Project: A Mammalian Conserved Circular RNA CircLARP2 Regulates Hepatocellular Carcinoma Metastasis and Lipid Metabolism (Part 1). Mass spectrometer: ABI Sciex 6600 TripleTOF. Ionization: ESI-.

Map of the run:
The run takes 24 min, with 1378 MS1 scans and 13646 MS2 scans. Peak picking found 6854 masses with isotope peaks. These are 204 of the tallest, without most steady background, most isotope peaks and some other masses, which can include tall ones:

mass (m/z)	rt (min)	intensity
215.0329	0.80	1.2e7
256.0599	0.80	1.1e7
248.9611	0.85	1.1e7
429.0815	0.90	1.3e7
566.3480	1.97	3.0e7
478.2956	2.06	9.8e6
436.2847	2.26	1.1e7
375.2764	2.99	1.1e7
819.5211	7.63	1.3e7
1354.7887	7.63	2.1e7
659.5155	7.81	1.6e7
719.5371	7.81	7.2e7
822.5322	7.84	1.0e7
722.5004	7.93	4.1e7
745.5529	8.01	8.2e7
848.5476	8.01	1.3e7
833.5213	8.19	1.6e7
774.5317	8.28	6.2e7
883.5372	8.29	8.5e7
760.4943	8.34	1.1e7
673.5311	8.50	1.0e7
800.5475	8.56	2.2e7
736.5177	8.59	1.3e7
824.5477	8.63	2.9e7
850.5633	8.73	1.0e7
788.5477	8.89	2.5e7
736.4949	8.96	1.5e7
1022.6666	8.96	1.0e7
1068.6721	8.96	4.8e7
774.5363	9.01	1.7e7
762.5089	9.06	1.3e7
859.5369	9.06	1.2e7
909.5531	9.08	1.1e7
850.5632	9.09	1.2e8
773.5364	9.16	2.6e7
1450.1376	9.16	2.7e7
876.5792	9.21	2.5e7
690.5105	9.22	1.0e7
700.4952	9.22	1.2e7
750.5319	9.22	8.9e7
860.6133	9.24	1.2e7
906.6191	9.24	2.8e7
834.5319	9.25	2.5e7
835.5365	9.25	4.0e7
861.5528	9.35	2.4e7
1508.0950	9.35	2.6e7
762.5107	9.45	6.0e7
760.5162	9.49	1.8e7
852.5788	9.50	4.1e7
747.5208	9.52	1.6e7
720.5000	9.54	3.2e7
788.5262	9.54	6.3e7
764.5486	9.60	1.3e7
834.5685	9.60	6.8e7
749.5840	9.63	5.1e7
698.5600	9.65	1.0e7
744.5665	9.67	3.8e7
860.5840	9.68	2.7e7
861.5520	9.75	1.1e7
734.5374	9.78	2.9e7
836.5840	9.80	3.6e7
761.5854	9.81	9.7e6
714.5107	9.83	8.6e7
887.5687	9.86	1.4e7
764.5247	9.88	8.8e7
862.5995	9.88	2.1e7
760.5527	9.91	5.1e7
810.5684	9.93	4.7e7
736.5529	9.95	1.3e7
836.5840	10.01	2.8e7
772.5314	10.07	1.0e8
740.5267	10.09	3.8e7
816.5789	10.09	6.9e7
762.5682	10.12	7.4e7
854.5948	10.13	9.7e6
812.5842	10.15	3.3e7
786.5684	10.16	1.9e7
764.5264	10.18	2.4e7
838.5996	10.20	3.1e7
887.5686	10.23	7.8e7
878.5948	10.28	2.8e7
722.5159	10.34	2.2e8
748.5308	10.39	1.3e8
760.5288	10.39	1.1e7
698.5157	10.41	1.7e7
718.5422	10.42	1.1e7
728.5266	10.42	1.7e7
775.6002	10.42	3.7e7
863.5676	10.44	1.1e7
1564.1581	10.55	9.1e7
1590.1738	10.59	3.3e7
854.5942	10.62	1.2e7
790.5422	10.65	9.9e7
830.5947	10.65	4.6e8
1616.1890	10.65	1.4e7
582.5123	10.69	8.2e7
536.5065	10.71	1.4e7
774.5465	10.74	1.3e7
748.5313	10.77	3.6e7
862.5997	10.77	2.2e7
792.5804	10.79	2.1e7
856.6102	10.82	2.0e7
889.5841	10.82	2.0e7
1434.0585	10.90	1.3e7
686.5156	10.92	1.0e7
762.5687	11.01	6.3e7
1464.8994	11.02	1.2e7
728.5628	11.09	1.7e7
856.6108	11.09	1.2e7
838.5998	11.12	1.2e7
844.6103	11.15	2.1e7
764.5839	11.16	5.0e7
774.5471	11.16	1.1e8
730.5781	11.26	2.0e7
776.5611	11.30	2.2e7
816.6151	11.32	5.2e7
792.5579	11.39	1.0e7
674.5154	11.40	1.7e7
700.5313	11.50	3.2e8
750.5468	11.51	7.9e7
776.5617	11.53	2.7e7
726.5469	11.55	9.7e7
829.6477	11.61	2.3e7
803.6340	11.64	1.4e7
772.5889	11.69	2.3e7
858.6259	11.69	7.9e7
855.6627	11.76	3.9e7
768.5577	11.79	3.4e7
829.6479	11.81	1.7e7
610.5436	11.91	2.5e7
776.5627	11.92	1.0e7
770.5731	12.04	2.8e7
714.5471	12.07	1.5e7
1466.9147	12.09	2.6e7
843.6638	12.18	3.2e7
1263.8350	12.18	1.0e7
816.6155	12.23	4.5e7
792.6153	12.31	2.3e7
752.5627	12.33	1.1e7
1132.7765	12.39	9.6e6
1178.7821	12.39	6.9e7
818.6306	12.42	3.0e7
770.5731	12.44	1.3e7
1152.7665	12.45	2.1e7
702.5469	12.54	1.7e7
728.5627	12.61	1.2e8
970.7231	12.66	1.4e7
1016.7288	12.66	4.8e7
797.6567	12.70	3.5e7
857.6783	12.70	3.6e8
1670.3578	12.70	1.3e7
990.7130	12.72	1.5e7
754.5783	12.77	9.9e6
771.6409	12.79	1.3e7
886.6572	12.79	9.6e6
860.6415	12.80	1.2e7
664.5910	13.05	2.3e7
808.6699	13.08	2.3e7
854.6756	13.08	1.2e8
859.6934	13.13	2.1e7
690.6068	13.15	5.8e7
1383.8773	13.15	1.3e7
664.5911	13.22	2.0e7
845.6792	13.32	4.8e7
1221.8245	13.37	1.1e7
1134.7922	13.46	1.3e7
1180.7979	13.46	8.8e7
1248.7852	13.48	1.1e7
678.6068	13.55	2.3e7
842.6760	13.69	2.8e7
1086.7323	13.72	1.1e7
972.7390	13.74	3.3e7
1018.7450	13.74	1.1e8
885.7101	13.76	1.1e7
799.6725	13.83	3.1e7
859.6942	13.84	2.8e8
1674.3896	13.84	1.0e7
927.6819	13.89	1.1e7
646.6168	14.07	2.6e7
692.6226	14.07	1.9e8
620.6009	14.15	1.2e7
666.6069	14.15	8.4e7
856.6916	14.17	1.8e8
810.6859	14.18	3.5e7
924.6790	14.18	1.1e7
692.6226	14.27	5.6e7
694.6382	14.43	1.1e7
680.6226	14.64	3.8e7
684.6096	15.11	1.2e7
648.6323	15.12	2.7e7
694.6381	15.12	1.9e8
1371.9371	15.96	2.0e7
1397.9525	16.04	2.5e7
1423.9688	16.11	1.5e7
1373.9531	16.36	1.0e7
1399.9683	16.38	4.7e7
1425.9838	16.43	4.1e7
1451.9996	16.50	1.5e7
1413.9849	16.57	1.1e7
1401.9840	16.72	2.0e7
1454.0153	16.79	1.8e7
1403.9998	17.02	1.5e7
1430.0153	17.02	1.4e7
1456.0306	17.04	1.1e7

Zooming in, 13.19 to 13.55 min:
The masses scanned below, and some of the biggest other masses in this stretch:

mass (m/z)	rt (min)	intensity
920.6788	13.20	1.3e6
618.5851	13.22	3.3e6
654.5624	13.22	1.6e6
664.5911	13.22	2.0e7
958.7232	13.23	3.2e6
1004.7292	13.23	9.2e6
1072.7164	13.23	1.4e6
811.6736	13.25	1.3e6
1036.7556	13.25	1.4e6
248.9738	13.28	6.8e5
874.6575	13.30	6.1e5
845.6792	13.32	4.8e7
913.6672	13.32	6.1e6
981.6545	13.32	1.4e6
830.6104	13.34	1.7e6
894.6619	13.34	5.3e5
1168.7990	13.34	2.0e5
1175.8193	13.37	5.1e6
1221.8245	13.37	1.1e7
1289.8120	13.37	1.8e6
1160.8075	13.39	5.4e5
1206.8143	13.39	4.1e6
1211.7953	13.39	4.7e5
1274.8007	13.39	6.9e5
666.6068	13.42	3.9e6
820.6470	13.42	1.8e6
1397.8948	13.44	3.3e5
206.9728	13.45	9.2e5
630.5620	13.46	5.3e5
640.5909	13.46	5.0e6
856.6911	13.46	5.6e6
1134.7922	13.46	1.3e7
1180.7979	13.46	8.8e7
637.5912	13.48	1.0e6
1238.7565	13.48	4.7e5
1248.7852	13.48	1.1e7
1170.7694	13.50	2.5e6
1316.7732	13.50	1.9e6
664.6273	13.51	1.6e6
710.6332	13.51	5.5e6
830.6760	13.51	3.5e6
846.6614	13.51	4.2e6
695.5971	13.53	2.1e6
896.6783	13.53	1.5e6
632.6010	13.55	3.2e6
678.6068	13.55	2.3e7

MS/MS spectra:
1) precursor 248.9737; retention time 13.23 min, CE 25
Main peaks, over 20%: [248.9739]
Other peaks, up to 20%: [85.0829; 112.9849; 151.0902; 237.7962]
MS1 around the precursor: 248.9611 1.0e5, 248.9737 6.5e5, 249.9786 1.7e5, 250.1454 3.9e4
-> Reads as inorganic or metal-containing ion. (p = 0.65)

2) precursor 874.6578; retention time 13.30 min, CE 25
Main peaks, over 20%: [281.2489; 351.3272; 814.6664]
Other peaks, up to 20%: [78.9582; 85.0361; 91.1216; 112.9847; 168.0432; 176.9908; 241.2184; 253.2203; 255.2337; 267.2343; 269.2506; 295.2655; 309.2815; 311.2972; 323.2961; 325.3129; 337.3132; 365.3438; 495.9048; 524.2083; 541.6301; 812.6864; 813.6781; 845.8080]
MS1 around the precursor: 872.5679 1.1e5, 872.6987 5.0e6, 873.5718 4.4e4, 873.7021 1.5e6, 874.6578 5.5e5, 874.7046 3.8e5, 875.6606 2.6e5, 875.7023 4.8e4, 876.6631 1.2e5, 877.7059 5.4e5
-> The ion is C48H93NO10P-. (p = 0.98).
Annotated peaks:
m/z 365.3438 C24H45O2-
m/z 351.3272 C23H43O2-
m/z 337.3132 C22H41O2-
m/z 325.3129 C21H41O2-
m/z 323.2961 C21H39O2-
m/z 311.2972 C20H39O2-
m/z 309.2815 C20H37O2-
m/z 295.2655 C19H35O2-
m/z 281.2489 C18H33O2-
m/z 267.2343 C17H31O2-
m/z 255.2337 C16H31O2-
m/z 241.2184 C15H29O2-
m/z 168.0432 C4H11NO4P-

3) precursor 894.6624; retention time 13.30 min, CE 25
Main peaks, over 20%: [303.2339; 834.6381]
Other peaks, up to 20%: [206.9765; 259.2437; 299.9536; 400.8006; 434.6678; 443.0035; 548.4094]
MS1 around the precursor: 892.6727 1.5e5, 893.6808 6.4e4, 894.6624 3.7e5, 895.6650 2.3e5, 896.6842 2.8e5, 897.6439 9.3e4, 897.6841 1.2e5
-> Tentatively the lipid PC O-42:5 (C50H92NO7P, [M+HCOO]-). (p = 0.52).
Annotated peaks:
m/z 548.4094 C29H59NO6P-
m/z 303.2339 C20H31O2-
m/z 259.2437 C19H31-

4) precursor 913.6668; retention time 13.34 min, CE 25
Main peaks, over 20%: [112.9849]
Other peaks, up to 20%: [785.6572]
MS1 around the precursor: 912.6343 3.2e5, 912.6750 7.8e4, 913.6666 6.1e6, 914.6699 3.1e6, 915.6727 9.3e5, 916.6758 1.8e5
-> Best ion formula, uncertain: C48H95N2NaO10P-. This ion alone may not settle the call.

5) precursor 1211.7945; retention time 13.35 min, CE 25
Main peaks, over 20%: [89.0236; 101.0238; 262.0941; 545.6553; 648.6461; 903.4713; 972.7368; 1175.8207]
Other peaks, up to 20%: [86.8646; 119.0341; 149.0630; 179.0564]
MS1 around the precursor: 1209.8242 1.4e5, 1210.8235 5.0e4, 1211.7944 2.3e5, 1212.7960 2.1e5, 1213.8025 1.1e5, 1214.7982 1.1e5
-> C62H116ClN2O18-; most likely C62H116N2O18 as [M+Cl]-. No structure assigned. (p = 0.71).
Annotated peaks:
m/z 1175.8207 C62H115N2O18- (loss of HCl)
m/z 972.7368 C54H102NO13-
m/z 262.0941 C10H16NO7-
m/z 179.0564 C6H11O6-
m/z 101.0238 C4H5O3-

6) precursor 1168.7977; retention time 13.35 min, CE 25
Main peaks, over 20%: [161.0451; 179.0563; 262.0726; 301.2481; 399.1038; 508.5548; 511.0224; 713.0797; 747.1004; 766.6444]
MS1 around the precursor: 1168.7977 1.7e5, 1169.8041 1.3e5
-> Best ion formula, uncertain: C60H114NO20-. (p = 0.76).
Annotated peaks:
m/z 766.6444 C42H88NO10-
m/z 399.1038 C28H15O3-
m/z 262.0726 C13H12NO5-
m/z 179.0563 C6H11O6-
m/z 161.0451 C6H9O5-
Candidates, with the chance of each:
iGb3Cer d18:0/23:0, CCCCCCCCCCCCCCCCCCCCCCC(=O)NC(COC1OC(CO)C(OC2OC(CO)C(O)C(OC3OC(CO)C(O)C(O)C3O)C2O)C(O)C1O)C(O)CCCCCCCCCCCCCCC as [M+HCOO]- (0.20)
Gb3Cer d18:0/23:0, CCCCCCCCCCCCCCCCCCCCCCC(=O)NC(COC1OC(CO)C(OC2OC(CO)C(OC3OC(CO)C(O)C(O)C3O)C(O)C2O)C(O)C1O)C(O)CCCCCCCCCCCCCCC as [M+HCOO]- (0.10)
iGb3Cer d18:0/22:0, CCCCCCCCCCCCCCCCCCCCCC(=O)NC(COC1OC(CO)C(OC2OC(CO)C(O)C(OC3OC(CO)C(O)C(O)C3O)C2O)C(O)C1O)C(O)CCCCCCCCCCCCCCC as [M+CH3COO]- (0.06)
CCCCCCCCCCCCCCCCCCCCCC(=O)NC(COC1OC(COC2OC(CO)C(OC3OC(CO)C(O)C(O)C3O)C(O)C2O)C(O)C(O)C1O)C(O)CCCCCCCCCCCCCCC as [M+CH3COO]- (0.04)
not listed (0.60)

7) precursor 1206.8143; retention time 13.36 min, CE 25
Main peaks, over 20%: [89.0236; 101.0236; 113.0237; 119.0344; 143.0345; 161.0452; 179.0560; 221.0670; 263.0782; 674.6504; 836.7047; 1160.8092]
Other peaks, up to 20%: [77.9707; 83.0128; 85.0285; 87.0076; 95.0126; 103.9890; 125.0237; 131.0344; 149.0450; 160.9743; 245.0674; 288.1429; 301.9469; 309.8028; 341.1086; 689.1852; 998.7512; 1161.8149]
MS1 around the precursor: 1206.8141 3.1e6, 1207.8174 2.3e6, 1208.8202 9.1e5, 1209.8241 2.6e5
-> Best ion formula, uncertain: C63H116NO20-. This ion alone may not settle the call. (p = 0.75).
Annotated peaks:
m/z 1160.8092 C62H114NO18- (loss of CH2O2)
m/z 263.0782 C10H15O8-
m/z 245.0674 C10H13O7-
m/z 221.0670 C8H13O7-
m/z 179.0560 C6H11O6-
m/z 161.0452 C6H9O5-
m/z 143.0345 C6H7O4-
m/z 119.0344 C4H7O4-

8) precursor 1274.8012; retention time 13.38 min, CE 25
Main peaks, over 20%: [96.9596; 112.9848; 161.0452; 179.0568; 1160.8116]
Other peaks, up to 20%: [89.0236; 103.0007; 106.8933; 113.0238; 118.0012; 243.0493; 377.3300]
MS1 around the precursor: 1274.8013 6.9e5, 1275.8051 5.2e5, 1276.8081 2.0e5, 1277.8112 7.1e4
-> Elutes with scan 7, and together they fit one molecule, C62H115NO18, as [M+HCOO]- there and [M+HCOO+HCOONa]- here. Going by this scan only: Best ion formula, uncertain: C64H115F3NO20-. This ion alone may not settle the call.

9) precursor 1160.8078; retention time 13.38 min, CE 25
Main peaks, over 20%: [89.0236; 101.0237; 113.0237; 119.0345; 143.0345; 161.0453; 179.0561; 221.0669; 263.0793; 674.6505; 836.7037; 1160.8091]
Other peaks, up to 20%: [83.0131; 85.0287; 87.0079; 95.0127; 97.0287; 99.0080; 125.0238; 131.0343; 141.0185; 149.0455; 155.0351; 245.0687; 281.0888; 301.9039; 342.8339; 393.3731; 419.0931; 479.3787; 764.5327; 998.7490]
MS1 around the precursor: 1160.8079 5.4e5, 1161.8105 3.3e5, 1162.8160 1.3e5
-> Appears at about the same time as scan 7, and together they fit one molecule, C62H115NO18, as [M+HCOO]- there and [M-H]- here. Tentatively iGb3Cer d18:1/26:1, CCCCCCCCC=CCCCCCCCCCCCCCCCC(=O)NC(COC1OC(CO)C(OC2OC(CO)C(O)C(OC3OC(CO)C(O)C(O)C3O)C2O)C(O)C1O)C(O)C=CCCCCCCCCCCCCC or a related isomer (C62H115NO18, [M-H]-). (p = 0.51).
Annotated peaks:
m/z 1160.8091 C62H114NO18- precursor
m/z 281.0888 C10H17O9-
m/z 221.0669 C8H13O7-
m/z 179.0561 C6H11O6-
m/z 161.0453 C6H9O5-
m/z 149.0455 C5H9O5-
m/z 143.0345 C6H7O4-
m/z 125.0238 C6H5O3-
m/z 119.0345 C4H7O4-

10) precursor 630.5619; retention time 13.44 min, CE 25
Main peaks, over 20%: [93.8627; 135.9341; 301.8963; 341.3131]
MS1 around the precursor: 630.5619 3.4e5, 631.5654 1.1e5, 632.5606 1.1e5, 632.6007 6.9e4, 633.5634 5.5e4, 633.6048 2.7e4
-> Reads as inorganic or metal-containing ion. (p = 0.65)

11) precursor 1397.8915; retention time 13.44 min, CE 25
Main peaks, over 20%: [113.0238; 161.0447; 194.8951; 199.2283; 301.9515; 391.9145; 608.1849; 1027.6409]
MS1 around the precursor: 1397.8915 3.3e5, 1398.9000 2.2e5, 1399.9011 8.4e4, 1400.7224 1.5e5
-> Best ion formula, uncertain: C70H129N2O25-. This scan alone may not settle the call.

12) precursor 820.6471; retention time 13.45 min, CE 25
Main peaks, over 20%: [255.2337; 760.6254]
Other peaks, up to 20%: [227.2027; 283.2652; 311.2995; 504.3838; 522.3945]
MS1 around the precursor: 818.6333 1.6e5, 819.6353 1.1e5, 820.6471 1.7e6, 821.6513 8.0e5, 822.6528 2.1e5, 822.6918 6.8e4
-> Tentatively the lipid PC O-36:0 (C44H90NO7P, [M+HCOO]-). (p = 0.62).
Annotated peaks:
m/z 760.6254 C43H87NO7P- (loss of C2H4O2)
m/z 522.3945 C27H57NO6P-
m/z 283.2652 C18H35O2-
m/z 255.2337 C16H31O2-

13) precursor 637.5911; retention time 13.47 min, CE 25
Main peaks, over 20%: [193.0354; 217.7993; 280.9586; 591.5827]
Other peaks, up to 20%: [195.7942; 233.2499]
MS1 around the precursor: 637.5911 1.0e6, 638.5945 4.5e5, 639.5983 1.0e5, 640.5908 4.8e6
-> Best ion formula, uncertain: C39H77N2O4-. Much of the strong signal is not assigned to this ion.

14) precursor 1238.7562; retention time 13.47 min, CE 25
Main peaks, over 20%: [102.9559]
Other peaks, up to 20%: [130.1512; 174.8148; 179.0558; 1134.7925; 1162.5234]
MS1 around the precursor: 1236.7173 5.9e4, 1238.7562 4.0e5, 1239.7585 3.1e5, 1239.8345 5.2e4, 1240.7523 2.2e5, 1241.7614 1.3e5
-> Best ion formula, uncertain: C61H114ClNNaO20-. This ion alone may not settle the call.

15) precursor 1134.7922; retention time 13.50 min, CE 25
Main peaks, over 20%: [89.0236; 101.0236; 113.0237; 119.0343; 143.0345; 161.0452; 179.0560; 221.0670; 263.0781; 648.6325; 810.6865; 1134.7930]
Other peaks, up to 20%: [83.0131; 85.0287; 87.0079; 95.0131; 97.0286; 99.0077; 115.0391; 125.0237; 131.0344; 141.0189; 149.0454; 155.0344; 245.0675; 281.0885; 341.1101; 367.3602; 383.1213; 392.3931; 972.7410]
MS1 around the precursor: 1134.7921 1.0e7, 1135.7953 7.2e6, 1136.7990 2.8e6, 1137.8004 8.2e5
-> Tentatively CCCCCCCCCCCCCC=CC(O)C(COC1OC(COC2OC(CO)C(OC3OC(CO)C(O)C(O)C3O)C(O)C2O)C(O)C(O)C1O)NC(=O)CCCCCCCCCCCCCCCCCCCCCCC or a related isomer (C60H113NO18, [M-H]-). (p = 0.52). Class: Sphingolipids. This ion alone may not settle the call.
Annotated peaks:
m/z 1134.7930 C60H112NO18- precursor
m/z 972.7410 C54H102NO13- (loss of C6H10O5)
m/z 810.6865 C48H92NO8-
m/z 648.6325 C42H82NO3-
m/z 263.0781 C10H15O8-
m/z 245.0675 C10H13O7-
m/z 221.0670 C8H13O7-
m/z 179.0560 C6H11O6-
m/z 161.0452 C6H9O5-
m/z 149.0454 C5H9O5-
m/z 143.0345 C6H7O4-
m/z 131.0344 C5H7O4-
m/z 83.0131 C4H3O2-

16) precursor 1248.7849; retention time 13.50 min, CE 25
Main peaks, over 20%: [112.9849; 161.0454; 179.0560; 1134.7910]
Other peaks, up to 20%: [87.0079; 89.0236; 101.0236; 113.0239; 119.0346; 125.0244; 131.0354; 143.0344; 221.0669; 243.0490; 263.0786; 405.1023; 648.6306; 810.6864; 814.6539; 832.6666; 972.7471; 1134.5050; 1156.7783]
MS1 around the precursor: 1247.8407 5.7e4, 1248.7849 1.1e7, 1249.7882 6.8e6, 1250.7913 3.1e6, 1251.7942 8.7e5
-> Appears at about the same time as scan 15, and the two masses fit one molecule, C60H113NO18, as [M-H]- there and [M+CF3COO]- here. From this scan alone: The ion is C62H115NNaO22-. This ion alone may not settle the call. (p = 0.96).
Annotated peaks:
m/z 1156.7783 C62H110NO18-
m/z 810.6864 C48H92NO8-
m/z 405.1023 C14H22NaO12-
m/z 263.0786 C10H15O8-
m/z 243.0490 C8H12NaO7-
m/z 221.0669 C8H13O7-
m/z 179.0560 C6H11O6-
m/z 161.0454 C6H9O5-
m/z 119.0346 C4H7O4-
m/z 113.0239 C5H5O3-

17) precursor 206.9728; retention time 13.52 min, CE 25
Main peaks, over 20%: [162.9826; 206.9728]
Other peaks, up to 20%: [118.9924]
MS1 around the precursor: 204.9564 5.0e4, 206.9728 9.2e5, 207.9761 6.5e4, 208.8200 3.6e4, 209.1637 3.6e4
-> Reads as inorganic or metal-containing ion. (p = 0.80)

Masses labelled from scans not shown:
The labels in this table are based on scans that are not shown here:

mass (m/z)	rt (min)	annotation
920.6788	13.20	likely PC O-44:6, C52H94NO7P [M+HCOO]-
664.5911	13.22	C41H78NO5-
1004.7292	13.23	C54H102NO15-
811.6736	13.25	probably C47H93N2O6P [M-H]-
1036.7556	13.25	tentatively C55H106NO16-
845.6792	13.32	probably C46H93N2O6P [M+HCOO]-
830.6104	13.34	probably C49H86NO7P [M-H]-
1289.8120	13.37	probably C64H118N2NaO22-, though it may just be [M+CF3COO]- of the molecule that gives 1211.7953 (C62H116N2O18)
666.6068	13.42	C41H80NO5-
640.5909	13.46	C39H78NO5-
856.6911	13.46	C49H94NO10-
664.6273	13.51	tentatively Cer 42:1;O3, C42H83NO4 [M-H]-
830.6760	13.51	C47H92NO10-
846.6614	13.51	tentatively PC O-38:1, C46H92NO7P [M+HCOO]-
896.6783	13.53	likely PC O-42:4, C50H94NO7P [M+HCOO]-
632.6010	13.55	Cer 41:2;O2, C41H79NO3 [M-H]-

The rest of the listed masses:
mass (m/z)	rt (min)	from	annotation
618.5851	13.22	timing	probably [M-H]- of the molecule that gives 664.5911 (C40H77NO3)
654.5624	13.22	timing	probably [M+Cl]- of the molecule that gives 664.5911 (C40H77NO3)
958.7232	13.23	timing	probably [M-H]- of the molecule that gives 1004.7292 (C53H101NO13)
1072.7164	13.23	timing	probably [M+HCOO+HCOONa]- of the molecule that gives 1004.7292 (C53H101NO13)
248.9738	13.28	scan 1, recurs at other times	probably an inorganic or metal-containing ion (perhaps background, or a peak's tail)
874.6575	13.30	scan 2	C48H93NO10P-
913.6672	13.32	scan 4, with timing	probably [M+HCOO+HCOONa]- of the molecule that gives 845.6792 (C46H93N2O6P)
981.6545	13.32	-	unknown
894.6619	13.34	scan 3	tentatively PC O-42:5, C50H92NO7P [M+HCOO]-
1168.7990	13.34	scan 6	tentatively C60H114NO20-
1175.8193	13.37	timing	probably [M-H]- of the molecule that gives 1211.7953 (C62H116N2O18)
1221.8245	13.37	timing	probably [M+HCOO]- of the molecule that gives 1211.7953 (C62H116N2O18)
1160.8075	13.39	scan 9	tentatively iGb3Cer d18:1/26:1 or an isomer, C62H115NO18 [M-H]-
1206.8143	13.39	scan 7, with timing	probably [M+HCOO]- of the molecule that gives 1160.8075 (tentatively iGb3Cer d18:1/26:1 or an isomer)
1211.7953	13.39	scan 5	probably C62H116N2O18 [M+Cl]-
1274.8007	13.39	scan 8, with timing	probably [M+CF3COO]- of the molecule that gives 1160.8075 (tentatively iGb3Cer d18:1/26:1 or an isomer)
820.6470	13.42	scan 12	tentatively PC O-36:0, C44H90NO7P [M+HCOO]-
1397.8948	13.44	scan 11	tentatively C70H129N2O25-
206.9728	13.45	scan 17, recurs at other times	probably an inorganic or metal-containing ion (perhaps background, or a peak's tail)
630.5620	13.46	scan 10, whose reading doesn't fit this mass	unknown
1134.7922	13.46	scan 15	tentatively CCCCCCCCCCCCCC=CC(O)C(COC1OC(COC2OC(CO)C(OC3OC(CO)C(O)C(O)C3O)C(O)C2O)C(O)C(O)C1O)NC(=O)CCCCCCCCCCCCCCCCCCCCCCC or an isomer, C60H113NO18 [M-H]-
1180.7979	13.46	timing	probably [M+HCOO]- of the molecule that gives 1134.7922 (C60H113NO18)
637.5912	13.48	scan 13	tentatively C39H77N2O4- (the spectrum may be mixed)
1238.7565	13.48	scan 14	tentatively C61H114ClNNaO20-
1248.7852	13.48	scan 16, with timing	probably C62H115NNaO22-, though it may just be [M+CF3COO]- of the molecule that gives 1134.7922 (C60H113NO18)
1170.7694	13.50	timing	probably [M+Cl]- of the molecule that gives 1134.7922 (C60H113NO18)
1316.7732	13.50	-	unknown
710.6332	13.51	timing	probably [M+HCOO]- of the molecule that gives 664.6273 (tentatively Cer 42:1;O3)
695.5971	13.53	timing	probably [M+NO3]- of the molecule that gives 632.6010 (Cer 41:2;O2)
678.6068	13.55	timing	probably [M+HCOO]- of the molecule that gives 632.6010 (Cer 41:2;O2)

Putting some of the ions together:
- At 13.22 min, 3 masses probably come from one molecule, C40H77NO3: 664.5911 [M+HCOO]-, 618.5851 [M-H]- and 654.5624 [M+Cl]-.
- At 13.23 min, 3 masses probably come from one molecule, C53H101NO13: 1004.7292 [M+HCOO]-, 958.7232 [M-H]- and 1072.7164 [M+HCOO+HCOONa]-.
- At 13.32 min, 2 masses probably come from one molecule, C46H93N2O6P: 845.6792 [M+HCOO]- and 913.6672 [M+HCOO+HCOONa]-.
- At 13.39 min, 3 masses probably come from one molecule, tentatively iGb3Cer d18:1/26:1 or an isomer (C62H115NO18): 1160.8075 [M-H]-, 1206.8143 [M+HCOO]- and 1274.8007 [M+CF3COO]-.
- At 13.39 min, 3 masses probably come from one molecule, C62H116N2O18: 1211.7953 [M+Cl]-, 1175.8193 [M-H]- and 1221.8245 [M+HCOO]-.
- At 13.46 min, 3 masses probably come from one molecule, tentatively CCCCCCCCCCCCCC=CC(O)C(COC1OC(COC2OC(CO)C(OC3OC(CO)C(O)C(O)C3O)C(O)C2O)C(O)C(O)C1O)NC(=O)CCCCCCCCCCCCCCCCCCCCCCC or an isomer (C60H113NO18): 1134.7922 [M-H]-, 1180.7979 [M+HCOO]- and 1170.7694 [M+Cl]-.
- At 13.51 min, 2 masses probably come from one molecule, tentatively Cer 42:1;O3 (C42H83NO4): 664.6273 [M-H]- and 710.6332 [M+HCOO]-.
- At 13.55 min, 3 masses probably come from one molecule, Cer 41:2;O2 (C41H79NO3): 632.6010 [M-H]-, 678.6068 [M+HCOO]- and 695.5971 [M+NO3]-.